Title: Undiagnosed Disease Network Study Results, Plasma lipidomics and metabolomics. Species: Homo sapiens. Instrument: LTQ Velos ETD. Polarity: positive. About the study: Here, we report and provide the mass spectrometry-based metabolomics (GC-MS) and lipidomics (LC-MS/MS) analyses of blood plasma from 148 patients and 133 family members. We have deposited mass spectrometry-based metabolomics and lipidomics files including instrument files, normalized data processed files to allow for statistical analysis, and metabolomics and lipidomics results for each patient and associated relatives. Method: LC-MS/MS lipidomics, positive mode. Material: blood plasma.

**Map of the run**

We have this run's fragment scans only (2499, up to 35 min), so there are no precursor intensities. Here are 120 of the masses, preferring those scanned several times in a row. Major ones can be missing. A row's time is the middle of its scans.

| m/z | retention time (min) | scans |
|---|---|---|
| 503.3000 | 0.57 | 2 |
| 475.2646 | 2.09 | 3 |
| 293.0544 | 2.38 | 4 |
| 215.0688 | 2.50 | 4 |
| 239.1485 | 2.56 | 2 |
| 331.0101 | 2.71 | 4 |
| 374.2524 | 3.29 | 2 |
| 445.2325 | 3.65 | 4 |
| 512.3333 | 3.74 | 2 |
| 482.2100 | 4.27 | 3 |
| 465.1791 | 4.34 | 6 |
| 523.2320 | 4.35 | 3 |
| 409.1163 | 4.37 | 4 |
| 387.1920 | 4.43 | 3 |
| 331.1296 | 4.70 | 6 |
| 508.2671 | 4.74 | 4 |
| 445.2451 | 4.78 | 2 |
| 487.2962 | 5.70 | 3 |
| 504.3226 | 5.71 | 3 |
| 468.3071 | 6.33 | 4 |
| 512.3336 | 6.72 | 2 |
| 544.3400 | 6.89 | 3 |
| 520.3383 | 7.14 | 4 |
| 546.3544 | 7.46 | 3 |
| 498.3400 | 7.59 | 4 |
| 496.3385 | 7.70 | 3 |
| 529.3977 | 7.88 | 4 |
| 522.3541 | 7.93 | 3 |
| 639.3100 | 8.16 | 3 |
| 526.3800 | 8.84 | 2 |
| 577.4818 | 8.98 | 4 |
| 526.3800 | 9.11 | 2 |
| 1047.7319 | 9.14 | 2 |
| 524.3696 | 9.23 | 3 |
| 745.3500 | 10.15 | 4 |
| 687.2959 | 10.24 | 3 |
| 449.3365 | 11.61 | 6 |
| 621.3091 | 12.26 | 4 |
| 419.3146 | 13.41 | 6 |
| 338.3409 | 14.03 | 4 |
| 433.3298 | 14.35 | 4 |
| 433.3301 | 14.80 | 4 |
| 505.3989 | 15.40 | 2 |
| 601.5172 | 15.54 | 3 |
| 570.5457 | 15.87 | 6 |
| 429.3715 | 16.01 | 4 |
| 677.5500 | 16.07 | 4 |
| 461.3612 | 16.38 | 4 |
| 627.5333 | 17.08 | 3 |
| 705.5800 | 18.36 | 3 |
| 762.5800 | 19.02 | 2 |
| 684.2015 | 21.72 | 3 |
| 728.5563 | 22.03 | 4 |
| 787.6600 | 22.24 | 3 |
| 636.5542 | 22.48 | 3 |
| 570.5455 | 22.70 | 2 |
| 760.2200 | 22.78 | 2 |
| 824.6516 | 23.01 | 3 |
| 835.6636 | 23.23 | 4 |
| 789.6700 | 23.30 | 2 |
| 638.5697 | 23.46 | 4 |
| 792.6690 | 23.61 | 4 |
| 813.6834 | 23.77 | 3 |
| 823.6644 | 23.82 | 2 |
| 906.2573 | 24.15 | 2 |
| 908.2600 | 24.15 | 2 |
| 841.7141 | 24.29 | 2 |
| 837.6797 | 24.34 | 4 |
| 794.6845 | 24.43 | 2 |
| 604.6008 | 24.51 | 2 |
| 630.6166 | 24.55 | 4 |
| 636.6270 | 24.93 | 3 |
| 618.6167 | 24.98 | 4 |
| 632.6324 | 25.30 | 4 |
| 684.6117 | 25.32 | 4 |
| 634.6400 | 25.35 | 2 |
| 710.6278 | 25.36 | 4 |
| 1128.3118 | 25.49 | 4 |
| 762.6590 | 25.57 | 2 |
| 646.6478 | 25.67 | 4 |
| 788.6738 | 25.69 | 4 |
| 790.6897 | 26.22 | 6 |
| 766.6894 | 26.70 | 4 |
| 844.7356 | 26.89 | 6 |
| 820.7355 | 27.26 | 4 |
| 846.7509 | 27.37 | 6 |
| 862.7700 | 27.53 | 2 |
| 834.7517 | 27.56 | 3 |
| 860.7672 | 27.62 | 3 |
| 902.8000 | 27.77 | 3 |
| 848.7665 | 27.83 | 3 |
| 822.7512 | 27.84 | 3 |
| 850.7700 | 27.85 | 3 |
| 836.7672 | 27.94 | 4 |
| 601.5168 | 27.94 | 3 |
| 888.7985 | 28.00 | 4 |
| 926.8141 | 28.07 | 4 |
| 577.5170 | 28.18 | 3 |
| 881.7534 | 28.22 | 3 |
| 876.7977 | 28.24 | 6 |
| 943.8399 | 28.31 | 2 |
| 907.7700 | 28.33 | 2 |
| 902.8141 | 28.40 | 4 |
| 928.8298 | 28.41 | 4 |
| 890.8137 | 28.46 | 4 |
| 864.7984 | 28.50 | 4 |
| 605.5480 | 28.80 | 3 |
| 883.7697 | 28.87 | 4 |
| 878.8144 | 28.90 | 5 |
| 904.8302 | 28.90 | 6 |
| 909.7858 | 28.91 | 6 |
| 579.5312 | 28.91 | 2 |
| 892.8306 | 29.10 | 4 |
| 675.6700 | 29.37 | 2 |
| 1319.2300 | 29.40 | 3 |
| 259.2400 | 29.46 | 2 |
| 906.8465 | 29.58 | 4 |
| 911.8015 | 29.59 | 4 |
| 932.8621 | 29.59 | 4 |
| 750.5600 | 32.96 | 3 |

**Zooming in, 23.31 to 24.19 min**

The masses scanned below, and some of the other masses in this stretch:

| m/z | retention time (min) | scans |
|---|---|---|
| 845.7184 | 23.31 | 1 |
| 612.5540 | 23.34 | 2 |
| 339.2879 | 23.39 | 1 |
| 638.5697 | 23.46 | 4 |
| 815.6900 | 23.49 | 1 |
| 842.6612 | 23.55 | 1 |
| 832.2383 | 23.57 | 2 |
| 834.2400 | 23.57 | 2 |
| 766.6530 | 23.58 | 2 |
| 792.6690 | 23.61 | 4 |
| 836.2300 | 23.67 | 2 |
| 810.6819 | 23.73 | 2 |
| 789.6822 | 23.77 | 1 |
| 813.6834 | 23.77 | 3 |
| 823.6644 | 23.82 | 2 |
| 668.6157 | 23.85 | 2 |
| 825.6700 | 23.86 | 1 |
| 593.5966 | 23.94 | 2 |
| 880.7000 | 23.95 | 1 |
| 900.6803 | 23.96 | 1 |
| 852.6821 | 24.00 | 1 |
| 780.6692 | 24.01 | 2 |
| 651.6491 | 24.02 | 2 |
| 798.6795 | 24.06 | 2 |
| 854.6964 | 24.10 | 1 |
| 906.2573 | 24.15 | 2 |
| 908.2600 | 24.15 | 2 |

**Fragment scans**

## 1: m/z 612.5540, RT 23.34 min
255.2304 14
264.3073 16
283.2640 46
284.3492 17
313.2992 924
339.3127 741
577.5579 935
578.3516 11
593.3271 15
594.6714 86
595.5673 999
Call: Tentative composition C37H74NO5+. This scan alone may not settle the call.

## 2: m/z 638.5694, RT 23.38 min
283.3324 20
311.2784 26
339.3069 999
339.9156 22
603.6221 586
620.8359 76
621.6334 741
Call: Tentative composition C39H76NO5+. This scan alone may not settle the call. Much of the strong signal is not assigned to this ion.

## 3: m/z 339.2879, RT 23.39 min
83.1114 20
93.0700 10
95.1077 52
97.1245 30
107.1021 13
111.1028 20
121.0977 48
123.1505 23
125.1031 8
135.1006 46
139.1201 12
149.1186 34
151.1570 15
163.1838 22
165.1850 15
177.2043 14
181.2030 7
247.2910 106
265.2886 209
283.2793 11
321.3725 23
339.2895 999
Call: Tentative composition C21H39O3+.

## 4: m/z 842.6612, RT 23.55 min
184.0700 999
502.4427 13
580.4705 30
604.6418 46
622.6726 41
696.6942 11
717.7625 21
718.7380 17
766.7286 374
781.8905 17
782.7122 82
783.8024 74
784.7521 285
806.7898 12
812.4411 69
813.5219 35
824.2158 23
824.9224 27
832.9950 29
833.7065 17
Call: The ion is C48H93NO8P+.

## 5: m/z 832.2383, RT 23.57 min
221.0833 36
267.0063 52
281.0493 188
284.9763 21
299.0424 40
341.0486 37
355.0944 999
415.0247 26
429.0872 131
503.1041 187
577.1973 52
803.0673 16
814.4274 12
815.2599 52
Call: Likely siloxane background ion. This scan alone may not settle the call. Estimated probability 0.93.

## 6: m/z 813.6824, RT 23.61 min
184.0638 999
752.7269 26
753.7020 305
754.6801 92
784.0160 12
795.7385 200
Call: Probably SM 42:2;O2, C47H93N2O6P, as [M+H]+. This scan alone may not settle the call. Estimated probability 0.77.
Peak assignments: 754.6801 = C46H93NO4P+ (CHNO2 lost)

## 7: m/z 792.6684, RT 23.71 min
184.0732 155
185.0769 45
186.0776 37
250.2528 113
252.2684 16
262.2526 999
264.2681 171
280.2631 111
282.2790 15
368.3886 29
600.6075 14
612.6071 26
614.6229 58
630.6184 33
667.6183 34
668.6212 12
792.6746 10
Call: Tentatively the lipid HexCer 42:2;O2 (C48H91NO8, [M+H-H2O]+). Estimated probability 0.61.
Peak assignments: 250.2528 = C17H32N+; 262.2526 = C18H32N+; 264.2681 = C18H34N+; 280.2631 = C18H34NO+; 614.6229 = C42H80NO+; 792.6746 = C48H90NO7+ (precursor)

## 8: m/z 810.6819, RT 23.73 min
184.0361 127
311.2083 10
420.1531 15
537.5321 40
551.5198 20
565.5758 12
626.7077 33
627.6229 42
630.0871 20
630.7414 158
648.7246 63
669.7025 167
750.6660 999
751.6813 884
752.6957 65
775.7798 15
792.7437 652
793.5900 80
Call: Tentative composition C48H92NO8+. This scan alone may not settle the call.

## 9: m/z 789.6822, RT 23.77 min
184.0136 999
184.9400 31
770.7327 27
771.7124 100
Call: Tentatively the lipid SM 40:0;O2 (C45H93N2O6P, [M+H]+). Estimated probability 0.53.

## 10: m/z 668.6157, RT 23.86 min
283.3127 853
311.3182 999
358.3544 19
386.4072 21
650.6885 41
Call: The ion is C41H82NO5+. This scan alone may not settle the call. Estimated probability 0.95.

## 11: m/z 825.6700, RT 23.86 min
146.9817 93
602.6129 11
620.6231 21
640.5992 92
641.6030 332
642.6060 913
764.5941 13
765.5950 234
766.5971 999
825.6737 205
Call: Probably SM 41:1;O2, C46H93N2O6P, as [M+Na]+. What was isolated is the M+2 isotope of that ion. Estimated probability 0.75.

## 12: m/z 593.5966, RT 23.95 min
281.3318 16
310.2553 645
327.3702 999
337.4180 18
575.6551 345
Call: Tentative composition C38H77N2O2+. This scan alone may not settle the call.

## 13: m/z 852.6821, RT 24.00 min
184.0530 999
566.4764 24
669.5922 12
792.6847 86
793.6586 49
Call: Tentative composition C50H95NO7P+. This scan alone may not settle the call.

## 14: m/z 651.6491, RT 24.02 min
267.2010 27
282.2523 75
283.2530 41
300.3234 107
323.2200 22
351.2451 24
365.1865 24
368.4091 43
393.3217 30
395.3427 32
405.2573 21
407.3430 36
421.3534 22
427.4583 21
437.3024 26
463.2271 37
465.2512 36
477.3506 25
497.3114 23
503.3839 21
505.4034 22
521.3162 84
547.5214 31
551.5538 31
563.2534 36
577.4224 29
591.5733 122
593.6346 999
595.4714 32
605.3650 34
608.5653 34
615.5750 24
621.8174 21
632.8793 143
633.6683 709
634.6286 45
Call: Likely inorganic or metal-containing ion. This scan alone may not settle the call. Estimated probability 0.78.

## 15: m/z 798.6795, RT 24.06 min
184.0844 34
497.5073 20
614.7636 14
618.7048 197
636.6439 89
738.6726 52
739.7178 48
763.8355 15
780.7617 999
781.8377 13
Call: The ion is C47H92NO8+. This scan alone may not settle the call. Much of the strong signal is not assigned to this ion.

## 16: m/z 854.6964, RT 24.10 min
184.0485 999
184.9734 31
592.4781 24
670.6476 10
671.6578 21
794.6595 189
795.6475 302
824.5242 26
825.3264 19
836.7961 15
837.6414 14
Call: Likely formula C50H96NO7P ([M+H]+, ion C50H97NO7P+). This scan alone may not settle the call. Estimated probability 0.75.
Peak assignments: 795.6475 = C47H90NO6P+•

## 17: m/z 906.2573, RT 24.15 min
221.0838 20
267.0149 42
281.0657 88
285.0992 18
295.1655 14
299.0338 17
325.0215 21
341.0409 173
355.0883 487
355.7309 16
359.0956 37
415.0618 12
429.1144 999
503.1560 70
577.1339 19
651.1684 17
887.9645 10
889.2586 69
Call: Likely siloxane background ion. This scan alone may not settle the call. Estimated probability 0.93.

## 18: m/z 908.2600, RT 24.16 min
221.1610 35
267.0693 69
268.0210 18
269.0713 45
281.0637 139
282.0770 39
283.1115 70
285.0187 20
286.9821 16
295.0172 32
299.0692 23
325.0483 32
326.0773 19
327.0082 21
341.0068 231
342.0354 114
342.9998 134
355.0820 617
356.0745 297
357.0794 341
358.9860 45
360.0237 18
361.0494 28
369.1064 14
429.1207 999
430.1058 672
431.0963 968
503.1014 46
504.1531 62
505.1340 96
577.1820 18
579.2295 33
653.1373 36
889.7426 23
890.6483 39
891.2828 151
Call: Likely siloxane background ion. This scan alone may not settle the call. Estimated probability 0.93.

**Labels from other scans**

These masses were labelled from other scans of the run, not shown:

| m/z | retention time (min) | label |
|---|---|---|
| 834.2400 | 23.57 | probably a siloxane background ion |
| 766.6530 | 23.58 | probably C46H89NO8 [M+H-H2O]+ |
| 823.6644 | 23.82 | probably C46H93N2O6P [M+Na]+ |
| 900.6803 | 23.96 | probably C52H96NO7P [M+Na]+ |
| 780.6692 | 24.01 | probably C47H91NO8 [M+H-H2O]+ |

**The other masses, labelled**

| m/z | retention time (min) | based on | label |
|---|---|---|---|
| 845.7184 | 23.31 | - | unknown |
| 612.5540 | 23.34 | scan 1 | tentatively C37H74NO5+ |
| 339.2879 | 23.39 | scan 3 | tentatively C21H39O3+ |
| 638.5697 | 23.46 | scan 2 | tentatively C39H76NO5+ (the spectrum may be mixed) |
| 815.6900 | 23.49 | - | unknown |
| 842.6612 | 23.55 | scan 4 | probably C48H93NO8P+ |
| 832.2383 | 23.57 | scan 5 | probably a siloxane background ion |
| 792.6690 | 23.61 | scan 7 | tentatively HexCer 42:2;O2, C48H91NO8 [M+H-H2O]+ |
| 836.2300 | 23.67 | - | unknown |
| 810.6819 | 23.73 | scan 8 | tentatively C48H92NO8+ |
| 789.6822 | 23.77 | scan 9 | tentatively SM 40:0;O2, C45H93N2O6P [M+H]+ |
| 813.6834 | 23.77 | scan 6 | likely SM 42:2;O2, C47H93N2O6P [M+H]+ |
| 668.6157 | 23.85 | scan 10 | probably C41H82NO5+ |
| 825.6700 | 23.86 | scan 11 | perhaps an isotope peak of C46H93N2NaO6P+ |
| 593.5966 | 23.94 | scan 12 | tentatively C38H77N2O2+ |
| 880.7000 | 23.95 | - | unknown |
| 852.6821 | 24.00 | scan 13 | tentatively C50H95NO7P+ |
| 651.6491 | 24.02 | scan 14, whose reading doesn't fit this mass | unknown |
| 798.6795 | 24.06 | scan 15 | probably C47H92NO8+ (the spectrum may be mixed) |
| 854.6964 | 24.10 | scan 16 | probably C50H96NO7P [M+H]+ |
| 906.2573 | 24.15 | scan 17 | probably a siloxane background ion |
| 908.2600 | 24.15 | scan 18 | probably a siloxane background ion |